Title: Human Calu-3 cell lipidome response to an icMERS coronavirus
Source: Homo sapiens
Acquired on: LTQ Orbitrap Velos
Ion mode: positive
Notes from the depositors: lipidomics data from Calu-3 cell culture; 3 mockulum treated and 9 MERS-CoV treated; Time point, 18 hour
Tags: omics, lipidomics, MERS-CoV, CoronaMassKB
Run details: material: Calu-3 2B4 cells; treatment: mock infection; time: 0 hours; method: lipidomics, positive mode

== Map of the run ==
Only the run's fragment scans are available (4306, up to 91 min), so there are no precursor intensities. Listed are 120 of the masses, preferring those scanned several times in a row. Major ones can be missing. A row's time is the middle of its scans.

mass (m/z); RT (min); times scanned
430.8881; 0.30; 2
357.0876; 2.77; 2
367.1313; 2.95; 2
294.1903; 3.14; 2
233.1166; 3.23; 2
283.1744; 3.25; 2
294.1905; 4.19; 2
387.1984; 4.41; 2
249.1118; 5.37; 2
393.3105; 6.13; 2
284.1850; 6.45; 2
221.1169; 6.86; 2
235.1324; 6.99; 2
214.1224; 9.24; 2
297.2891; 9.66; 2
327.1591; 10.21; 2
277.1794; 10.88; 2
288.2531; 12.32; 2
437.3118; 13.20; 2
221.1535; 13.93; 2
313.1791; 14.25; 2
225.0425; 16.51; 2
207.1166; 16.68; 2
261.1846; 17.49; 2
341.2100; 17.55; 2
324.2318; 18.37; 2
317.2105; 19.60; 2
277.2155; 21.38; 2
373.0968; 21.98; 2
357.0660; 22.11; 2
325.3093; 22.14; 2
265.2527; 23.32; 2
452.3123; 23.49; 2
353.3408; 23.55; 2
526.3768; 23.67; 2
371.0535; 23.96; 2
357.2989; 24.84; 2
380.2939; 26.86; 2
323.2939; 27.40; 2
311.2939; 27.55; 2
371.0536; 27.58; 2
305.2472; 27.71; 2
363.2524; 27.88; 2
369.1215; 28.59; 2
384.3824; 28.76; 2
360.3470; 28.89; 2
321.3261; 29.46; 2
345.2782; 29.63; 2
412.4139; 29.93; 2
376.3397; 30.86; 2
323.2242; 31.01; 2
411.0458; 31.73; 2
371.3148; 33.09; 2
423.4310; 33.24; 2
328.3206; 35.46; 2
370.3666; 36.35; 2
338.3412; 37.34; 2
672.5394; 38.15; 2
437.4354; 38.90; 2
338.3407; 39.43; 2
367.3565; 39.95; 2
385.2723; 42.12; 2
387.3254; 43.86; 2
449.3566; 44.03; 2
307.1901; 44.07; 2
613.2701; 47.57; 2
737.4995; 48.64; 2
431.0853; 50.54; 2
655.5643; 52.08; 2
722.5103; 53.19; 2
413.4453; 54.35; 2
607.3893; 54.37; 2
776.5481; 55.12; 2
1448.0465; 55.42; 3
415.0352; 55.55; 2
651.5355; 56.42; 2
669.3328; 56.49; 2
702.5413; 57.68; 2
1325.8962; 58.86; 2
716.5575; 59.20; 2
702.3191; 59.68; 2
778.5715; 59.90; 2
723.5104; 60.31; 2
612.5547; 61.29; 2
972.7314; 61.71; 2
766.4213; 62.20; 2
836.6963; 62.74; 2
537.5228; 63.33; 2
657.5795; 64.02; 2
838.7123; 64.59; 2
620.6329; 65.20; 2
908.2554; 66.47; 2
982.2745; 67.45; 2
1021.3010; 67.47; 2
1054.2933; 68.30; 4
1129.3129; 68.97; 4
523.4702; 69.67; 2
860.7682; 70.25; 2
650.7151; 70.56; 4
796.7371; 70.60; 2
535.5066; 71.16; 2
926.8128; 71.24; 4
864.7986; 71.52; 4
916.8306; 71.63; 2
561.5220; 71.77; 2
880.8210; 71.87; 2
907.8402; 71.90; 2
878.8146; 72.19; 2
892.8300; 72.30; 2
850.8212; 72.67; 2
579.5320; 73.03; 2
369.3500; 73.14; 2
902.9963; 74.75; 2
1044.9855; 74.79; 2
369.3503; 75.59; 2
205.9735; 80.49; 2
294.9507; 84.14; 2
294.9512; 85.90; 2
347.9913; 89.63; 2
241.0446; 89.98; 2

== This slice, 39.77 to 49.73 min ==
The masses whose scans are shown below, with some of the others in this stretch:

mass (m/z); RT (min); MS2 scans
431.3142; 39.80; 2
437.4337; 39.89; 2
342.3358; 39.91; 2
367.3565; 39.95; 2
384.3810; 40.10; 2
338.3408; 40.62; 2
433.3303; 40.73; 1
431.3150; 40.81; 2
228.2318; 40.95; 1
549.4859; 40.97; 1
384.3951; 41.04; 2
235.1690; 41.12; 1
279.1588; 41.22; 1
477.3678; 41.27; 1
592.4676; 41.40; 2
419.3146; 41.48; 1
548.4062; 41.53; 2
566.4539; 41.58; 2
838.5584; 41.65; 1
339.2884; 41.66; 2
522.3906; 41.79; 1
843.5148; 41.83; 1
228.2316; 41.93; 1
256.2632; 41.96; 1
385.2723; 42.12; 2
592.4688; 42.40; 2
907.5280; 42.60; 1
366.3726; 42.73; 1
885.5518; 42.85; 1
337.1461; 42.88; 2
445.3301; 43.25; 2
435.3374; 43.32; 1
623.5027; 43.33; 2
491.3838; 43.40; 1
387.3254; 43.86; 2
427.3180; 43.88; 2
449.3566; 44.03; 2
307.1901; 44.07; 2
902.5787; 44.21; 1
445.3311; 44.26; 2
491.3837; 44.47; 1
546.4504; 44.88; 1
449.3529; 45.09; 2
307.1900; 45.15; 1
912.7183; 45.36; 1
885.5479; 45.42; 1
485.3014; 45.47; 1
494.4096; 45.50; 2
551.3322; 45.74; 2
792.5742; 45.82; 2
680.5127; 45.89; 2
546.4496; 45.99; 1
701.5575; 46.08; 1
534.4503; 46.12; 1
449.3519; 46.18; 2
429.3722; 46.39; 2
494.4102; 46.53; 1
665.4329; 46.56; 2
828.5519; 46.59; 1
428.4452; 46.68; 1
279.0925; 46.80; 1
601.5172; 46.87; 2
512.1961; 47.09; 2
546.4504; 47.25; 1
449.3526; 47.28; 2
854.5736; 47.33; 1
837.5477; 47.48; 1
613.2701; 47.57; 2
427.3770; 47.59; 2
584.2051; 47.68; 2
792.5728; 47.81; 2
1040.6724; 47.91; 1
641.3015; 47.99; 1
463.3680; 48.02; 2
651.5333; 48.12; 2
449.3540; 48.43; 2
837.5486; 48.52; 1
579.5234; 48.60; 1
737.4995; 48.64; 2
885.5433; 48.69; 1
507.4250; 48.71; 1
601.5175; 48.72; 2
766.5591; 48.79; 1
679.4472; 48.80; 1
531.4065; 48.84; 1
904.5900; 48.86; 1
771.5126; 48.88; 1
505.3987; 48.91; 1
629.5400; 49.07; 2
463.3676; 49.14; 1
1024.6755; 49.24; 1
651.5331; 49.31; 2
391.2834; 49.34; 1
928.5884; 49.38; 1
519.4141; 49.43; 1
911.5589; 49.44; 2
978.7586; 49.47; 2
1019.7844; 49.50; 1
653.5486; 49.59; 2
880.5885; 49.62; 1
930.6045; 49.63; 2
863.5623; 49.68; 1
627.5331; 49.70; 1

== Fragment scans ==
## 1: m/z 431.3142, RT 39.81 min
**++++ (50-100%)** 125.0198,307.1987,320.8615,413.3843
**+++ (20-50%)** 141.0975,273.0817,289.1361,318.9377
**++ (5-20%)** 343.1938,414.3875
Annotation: Best ion formula, uncertain: C27H43O4+. This spectrum alone may not be enough to confirm it. Some main peaks are unassigned, so the spectrum may be mixed.

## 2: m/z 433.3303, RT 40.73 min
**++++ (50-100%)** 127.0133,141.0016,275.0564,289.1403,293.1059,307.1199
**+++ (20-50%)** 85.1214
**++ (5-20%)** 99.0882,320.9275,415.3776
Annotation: Best ion formula, uncertain: C27H45O4+. This ion alone may not settle the call. Some main peaks are unassigned, so the spectrum may be mixed.

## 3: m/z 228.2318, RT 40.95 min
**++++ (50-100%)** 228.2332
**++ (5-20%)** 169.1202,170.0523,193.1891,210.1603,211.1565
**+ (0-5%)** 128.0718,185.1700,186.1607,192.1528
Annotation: Best ion formula, uncertain: C14H30NO+. This scan alone may not settle the call.

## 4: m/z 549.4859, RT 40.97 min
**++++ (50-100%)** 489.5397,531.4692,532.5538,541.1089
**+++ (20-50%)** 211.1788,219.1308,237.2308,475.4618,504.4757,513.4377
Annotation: Ion formula C35H65O4+; adduct and structure open. This scan alone may not settle the call.

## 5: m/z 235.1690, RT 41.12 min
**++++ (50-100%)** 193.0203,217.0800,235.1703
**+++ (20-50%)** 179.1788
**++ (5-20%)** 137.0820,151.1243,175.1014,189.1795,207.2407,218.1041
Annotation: Best ion formula, uncertain: C15H23O2+. This scan alone may not settle the call. Some main peaks are unassigned, so the spectrum may be mixed.

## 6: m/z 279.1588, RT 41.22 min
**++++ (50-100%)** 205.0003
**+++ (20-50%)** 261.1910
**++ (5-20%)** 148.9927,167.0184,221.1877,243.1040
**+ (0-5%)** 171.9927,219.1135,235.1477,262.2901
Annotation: Ion formula C16H23O4+; adduct and structure open. This scan alone may not settle the call. Some main peaks are unassigned, so the spectrum may be mixed.

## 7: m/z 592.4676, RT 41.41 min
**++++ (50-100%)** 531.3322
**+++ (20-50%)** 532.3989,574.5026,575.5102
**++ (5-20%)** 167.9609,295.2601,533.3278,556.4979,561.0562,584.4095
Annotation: Ion formula C32H67NO6P+; adduct and structure open. This scan alone may not settle the call. Some main peaks are unassigned, so the spectrum may be mixed.

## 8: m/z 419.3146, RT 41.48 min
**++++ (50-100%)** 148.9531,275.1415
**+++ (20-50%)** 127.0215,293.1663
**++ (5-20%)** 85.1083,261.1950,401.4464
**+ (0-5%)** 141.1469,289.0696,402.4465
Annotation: Ion formula C26H43O4+; adduct and structure open. This scan alone may not settle the call. Some main peaks are unassigned, so the spectrum may be mixed.

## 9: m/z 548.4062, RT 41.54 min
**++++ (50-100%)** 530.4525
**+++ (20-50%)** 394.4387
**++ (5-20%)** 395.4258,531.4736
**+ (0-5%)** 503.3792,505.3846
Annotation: Best ion formula, uncertain: C29H59NO6P+. This scan alone may not settle the call. Some main peaks are unassigned, so the spectrum may be mixed.

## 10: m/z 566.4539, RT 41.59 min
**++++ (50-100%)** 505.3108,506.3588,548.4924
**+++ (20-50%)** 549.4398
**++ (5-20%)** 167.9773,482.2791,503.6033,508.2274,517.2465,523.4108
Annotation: Ion formula C30H65NO6P+; adduct and structure open. This scan alone may not settle the call. Some main peaks are unassigned, so the spectrum may be mixed.

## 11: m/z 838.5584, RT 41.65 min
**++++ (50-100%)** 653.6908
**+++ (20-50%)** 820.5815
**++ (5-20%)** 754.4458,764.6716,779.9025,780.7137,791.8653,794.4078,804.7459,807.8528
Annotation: Best ion formula, uncertain: C46H81NO10P+. Some main peaks are unassigned, so the spectrum may be mixed.

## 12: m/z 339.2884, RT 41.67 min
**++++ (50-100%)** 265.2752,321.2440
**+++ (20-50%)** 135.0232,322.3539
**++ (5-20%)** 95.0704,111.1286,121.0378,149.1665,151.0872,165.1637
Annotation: Ion formula C21H39O3+; adduct and structure open. This scan alone may not settle the call.

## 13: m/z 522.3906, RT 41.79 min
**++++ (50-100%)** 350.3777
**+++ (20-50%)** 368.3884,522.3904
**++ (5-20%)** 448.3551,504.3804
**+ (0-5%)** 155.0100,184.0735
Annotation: Mass differences fit H2O to 504.3804. Fragments: 504.3804 C27H55NO5P+, 368.3884 C24H50NO+, 350.3777 C24H48N+. Tentatively the lipid LPE O-22:1 (C27H56NO6P, [M+H]+). Estimated probability 0.91.

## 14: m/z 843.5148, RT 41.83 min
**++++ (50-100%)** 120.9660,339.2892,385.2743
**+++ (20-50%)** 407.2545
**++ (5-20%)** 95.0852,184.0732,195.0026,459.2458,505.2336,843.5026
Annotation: Best ion formula, uncertain: C46H77NaO10P+.

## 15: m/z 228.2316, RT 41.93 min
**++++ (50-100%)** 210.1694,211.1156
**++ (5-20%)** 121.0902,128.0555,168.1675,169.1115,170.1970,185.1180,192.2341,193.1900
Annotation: Best ion formula, uncertain: C14H30NO+. This scan alone may not settle the call.

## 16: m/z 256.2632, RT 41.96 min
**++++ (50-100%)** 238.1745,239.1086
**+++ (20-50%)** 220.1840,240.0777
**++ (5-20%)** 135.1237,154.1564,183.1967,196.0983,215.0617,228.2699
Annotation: Best ion formula, uncertain: C16H34NO+. This scan alone may not settle the call.

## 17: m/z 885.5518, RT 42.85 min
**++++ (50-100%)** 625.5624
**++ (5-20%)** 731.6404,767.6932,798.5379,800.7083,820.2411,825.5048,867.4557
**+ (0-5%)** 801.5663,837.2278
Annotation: Best ion formula, uncertain: C47H82O13P+. This scan alone may not settle the call.

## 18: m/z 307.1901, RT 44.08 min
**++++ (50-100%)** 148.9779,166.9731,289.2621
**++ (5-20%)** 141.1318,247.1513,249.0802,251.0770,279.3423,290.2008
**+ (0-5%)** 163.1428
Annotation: Best ion formula, uncertain: C18H27O4+. May be an in-source fragment. Some main peaks are unassigned, so the spectrum may be mixed.

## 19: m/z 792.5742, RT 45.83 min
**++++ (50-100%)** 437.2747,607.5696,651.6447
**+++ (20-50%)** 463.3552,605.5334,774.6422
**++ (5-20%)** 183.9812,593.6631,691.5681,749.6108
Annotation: Fragment formulas: 605.5334 C35H73O7+, 463.3552 C25H52O5P+. PS 36:0, C42H82NO10P, [M+H]+; phosphatidylserine by its class-specific fragments.

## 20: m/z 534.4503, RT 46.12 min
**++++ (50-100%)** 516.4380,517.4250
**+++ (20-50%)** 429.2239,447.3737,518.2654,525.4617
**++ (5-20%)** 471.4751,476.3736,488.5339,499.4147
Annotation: Peaks explained: 517.4250 C33H57O4+, 516.4380 C33H58NO3+, 499.4147 C33H55O3+, 476.3736 C29H50NO4+. Ion formula C33H60NO4+; adduct and structure open. Estimated probability 0.96.

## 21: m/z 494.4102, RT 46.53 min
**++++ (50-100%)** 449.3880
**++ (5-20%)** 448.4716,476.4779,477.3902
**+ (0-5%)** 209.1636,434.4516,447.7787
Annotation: Mass differences fit CH3NO to 449.3880. Ranked ion formulas (unconfirmed): C32H52N3O+, score 0.10.

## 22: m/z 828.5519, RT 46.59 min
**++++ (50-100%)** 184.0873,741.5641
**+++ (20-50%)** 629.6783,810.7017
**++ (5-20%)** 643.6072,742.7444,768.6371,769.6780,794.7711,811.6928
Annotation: Best ion formula, uncertain: C48H79NO8P+.

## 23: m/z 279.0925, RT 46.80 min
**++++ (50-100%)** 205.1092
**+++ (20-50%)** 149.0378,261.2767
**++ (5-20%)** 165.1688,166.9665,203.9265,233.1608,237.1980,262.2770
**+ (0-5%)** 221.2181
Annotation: Ranked ion formulas (unconfirmed): C10H20N2O3PS+, score 0.11.

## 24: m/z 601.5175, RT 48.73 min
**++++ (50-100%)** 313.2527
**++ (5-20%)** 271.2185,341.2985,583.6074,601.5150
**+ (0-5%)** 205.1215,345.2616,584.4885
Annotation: Best ion formula, uncertain: C39H69O4+. Estimated probability 0.53.

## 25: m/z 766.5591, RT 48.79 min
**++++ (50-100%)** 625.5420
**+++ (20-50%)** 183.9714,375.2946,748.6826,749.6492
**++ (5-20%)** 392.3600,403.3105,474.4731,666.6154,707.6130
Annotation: Mass differences fit C2H8NO4P to 625.5420. Best ion formula, uncertain: C40H81NO10P+.

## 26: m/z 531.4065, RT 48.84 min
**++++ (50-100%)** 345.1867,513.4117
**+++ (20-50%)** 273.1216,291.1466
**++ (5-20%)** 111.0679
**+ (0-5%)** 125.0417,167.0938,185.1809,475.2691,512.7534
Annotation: Best ion formula, uncertain: C30H59O5S+. This scan alone may not settle the call. Some main peaks are unassigned, so the spectrum may be mixed.

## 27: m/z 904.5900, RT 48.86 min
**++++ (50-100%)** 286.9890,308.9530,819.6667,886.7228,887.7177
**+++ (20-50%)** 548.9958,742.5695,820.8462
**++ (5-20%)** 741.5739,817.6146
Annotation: Best ion formula, uncertain: C47H87NO13P+. This scan alone may not settle the call.

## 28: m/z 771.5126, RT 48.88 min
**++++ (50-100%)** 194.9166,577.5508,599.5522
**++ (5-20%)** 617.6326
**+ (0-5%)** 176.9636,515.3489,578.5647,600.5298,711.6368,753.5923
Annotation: Best ion formula, uncertain: C40H77NaO10P+. This ion alone may not settle the call. Estimated probability 0.71.

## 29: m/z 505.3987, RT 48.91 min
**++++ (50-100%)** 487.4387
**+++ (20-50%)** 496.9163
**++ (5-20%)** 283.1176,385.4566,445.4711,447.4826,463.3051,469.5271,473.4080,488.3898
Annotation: Reads as siloxane background ion. This scan alone may not settle the call. Estimated probability 0.93.

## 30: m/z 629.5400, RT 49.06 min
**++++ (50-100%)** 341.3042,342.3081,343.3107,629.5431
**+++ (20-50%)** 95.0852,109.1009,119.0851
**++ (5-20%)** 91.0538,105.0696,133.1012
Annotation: Best ion formula, uncertain: C41H71O4+. The selected precursor is its M+2 isotope peak. Estimated probability 0.58.

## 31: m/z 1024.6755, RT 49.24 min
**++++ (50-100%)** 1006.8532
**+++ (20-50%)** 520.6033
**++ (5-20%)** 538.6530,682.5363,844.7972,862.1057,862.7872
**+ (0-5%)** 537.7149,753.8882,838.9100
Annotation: Best ion formula, uncertain: C52H98NO18+. This scan alone may not settle the call. Some main peaks are unassigned, so the spectrum may be mixed.

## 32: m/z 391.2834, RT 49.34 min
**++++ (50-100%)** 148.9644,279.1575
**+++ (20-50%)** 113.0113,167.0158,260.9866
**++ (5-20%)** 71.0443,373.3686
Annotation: Best ion formula, uncertain: C24H39O4+. Some main peaks are unassigned, so the spectrum may be mixed.

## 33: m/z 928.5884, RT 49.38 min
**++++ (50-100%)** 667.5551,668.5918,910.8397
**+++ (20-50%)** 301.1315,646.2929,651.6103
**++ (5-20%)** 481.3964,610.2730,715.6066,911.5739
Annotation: Best ion formula, uncertain: C49H87NO13P+. This scan alone may not settle the call. Estimated probability 0.79.

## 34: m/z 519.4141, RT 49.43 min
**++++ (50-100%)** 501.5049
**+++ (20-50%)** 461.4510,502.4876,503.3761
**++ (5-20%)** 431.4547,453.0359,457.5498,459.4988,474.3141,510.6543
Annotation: Best ion formula, uncertain: C31H55N2O4+. This scan alone may not settle the call. Some main peaks are unassigned, so the spectrum may be mixed.

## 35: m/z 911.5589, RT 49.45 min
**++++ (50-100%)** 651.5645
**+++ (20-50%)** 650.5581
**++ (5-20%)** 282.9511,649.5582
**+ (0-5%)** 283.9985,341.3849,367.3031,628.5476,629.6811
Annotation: Probably PI 38:3, C47H85O13P, as [M+Na]+. This scan alone may not settle the call. Estimated probability 0.90.

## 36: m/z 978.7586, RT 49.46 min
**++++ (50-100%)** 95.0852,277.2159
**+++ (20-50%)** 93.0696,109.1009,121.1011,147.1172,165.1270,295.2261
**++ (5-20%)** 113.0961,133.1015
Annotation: C57H104NO11+; most likely C57H100O11 as [M+NH4]+. No structure assigned. Estimated probability 0.75. Likely class: Glycerolipids.

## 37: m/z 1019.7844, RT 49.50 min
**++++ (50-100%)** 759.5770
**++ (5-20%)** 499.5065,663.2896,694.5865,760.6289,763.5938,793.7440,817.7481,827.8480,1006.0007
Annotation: Best ion formula, uncertain: C59H107N2O11+. This ion alone may not settle the call. Estimated probability 0.75.

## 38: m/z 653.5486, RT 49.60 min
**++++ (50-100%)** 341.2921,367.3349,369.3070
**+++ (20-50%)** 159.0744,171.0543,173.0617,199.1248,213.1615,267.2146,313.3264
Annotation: Ion formula C43H73O4+; adduct and structure open. This scan alone may not settle the call.

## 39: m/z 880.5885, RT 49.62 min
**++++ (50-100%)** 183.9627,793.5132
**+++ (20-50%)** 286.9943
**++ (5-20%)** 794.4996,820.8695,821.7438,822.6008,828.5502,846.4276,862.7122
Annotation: Tentatively the lipid PI 36:2 (C45H83O13P, [M+NH4]+). This ion alone may not settle the call. Estimated probability 0.68.

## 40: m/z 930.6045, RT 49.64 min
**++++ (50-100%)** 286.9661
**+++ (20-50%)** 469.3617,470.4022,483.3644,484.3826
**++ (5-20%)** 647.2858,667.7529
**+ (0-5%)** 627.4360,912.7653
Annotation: Best ion formula, uncertain: C49H89NO13P+. This scan alone may not settle the call.

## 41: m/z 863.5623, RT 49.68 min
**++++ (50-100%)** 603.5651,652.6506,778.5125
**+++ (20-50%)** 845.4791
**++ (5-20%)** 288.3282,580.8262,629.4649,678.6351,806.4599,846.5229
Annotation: Ion formula C45H84O13P+; adduct and structure open. This ion alone may not settle the call.

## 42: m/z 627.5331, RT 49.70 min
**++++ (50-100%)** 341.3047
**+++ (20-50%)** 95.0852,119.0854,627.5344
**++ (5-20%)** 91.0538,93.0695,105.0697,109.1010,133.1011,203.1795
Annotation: Best ion formula, uncertain: C41H71O4+.

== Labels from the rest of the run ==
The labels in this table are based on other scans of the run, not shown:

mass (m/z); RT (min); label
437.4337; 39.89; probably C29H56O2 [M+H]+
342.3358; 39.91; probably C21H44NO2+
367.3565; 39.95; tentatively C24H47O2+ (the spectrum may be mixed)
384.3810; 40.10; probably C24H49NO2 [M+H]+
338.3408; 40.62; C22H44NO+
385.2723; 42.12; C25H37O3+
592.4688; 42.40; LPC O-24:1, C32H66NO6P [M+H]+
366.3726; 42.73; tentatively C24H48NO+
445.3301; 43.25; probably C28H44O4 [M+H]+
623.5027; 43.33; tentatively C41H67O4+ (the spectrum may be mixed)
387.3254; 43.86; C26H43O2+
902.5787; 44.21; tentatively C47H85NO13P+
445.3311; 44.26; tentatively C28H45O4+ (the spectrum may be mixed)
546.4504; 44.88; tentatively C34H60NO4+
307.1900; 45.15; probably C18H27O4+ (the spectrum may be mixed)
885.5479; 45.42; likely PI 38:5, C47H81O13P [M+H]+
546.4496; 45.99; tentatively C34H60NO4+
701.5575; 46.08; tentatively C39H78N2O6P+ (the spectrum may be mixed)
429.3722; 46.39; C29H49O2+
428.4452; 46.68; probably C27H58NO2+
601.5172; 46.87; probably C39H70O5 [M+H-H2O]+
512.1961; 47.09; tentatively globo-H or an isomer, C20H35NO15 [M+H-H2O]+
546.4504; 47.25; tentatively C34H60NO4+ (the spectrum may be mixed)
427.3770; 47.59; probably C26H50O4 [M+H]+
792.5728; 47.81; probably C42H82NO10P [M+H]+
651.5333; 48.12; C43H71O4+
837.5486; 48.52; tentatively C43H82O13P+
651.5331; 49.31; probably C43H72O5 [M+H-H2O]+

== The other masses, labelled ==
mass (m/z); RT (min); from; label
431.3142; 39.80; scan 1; tentatively C27H43O4+ (the spectrum may be mixed)
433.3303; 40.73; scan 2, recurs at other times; tentatively C27H45O4+ (the spectrum may be mixed) (perhaps background, or a peak's tail)
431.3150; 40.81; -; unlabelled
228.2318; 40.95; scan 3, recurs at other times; tentatively C14H30NO+ (perhaps background, or a peak's tail)
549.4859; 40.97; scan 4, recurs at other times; probably C35H65O4+ (perhaps background, or a peak's tail)
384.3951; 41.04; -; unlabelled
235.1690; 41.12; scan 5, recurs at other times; tentatively C15H23O2+ (the spectrum may be mixed) (perhaps background, or a peak's tail)
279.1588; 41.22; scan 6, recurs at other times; probably C16H23O4+ (the spectrum may be mixed) (perhaps background, or a peak's tail)
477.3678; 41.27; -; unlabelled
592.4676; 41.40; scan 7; probably C32H67NO6P+ (the spectrum may be mixed)
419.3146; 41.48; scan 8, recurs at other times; probably C26H43O4+ (the spectrum may be mixed) (perhaps background, or a peak's tail)
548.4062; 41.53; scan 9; tentatively C29H59NO6P+ (the spectrum may be mixed)
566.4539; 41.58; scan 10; probably C30H65NO6P+ (the spectrum may be mixed)
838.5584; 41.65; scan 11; tentatively C46H81NO10P+ (the spectrum may be mixed)
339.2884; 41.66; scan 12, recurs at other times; probably C21H39O3+ (perhaps background, or a peak's tail)
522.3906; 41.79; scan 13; tentatively LPE O-22:1, C27H56NO6P [M+H]+
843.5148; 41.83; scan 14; tentatively C46H77NaO10P+
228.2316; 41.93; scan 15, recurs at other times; tentatively C14H30NO+ (perhaps background, or a peak's tail)
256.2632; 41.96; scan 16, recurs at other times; tentatively C16H34NO+ (perhaps background, or a peak's tail)
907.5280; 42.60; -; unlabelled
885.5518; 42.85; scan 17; tentatively C47H82O13P+
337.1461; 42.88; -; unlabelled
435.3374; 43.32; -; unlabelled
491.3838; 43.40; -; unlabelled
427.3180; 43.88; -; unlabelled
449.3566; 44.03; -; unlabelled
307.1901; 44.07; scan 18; tentatively C18H27O4+ (the spectrum may be mixed)
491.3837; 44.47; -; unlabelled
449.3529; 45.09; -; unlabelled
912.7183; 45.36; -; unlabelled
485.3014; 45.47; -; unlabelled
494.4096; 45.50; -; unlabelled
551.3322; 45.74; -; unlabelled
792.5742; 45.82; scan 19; PS 36:0, C42H82NO10P [M+H]+
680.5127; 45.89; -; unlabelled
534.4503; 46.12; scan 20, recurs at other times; C33H60NO4+ (perhaps background, or a peak's tail)
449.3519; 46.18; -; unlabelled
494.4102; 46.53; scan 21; unlabelled
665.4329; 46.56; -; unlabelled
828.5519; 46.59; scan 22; tentatively C48H79NO8P+
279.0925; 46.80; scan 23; unlabelled
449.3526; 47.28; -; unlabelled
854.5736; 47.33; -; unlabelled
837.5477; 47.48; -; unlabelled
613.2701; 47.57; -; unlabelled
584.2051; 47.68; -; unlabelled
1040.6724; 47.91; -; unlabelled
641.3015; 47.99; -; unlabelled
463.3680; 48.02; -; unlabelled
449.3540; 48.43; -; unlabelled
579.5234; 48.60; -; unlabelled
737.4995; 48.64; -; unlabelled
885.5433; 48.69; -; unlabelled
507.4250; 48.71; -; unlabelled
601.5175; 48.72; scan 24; tentatively C39H69O4+
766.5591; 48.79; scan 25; tentatively C40H81NO10P+
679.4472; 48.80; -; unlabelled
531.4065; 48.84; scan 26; tentatively C30H59O5S+ (the spectrum may be mixed)
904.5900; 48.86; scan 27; tentatively C47H87NO13P+
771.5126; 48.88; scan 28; tentatively C40H77NaO10P+
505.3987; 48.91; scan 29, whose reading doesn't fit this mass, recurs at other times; unlabelled (perhaps background, or a peak's tail)
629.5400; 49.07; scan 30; perhaps an isotope peak of C41H71O4+
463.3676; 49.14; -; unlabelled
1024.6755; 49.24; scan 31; tentatively C52H98NO18+ (the spectrum may be mixed)
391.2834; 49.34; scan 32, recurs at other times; tentatively C24H39O4+ (the spectrum may be mixed) (perhaps background, or a peak's tail)
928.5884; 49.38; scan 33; tentatively C49H87NO13P+
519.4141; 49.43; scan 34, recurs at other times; tentatively C31H55N2O4+ (the spectrum may be mixed) (perhaps background, or a peak's tail)
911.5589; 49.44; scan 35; likely PI 38:3, C47H85O13P [M+Na]+
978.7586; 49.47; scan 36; probably C57H100O11 [M+NH4]+
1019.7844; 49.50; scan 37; tentatively C59H107N2O11+
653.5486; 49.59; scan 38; probably C43H73O4+
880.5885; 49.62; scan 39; tentatively PI 36:2, C45H83O13P [M+NH4]+
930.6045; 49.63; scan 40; tentatively C49H89NO13P+
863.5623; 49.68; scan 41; probably C45H84O13P+
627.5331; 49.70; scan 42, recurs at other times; tentatively C41H71O4+ (perhaps background, or a peak's tail)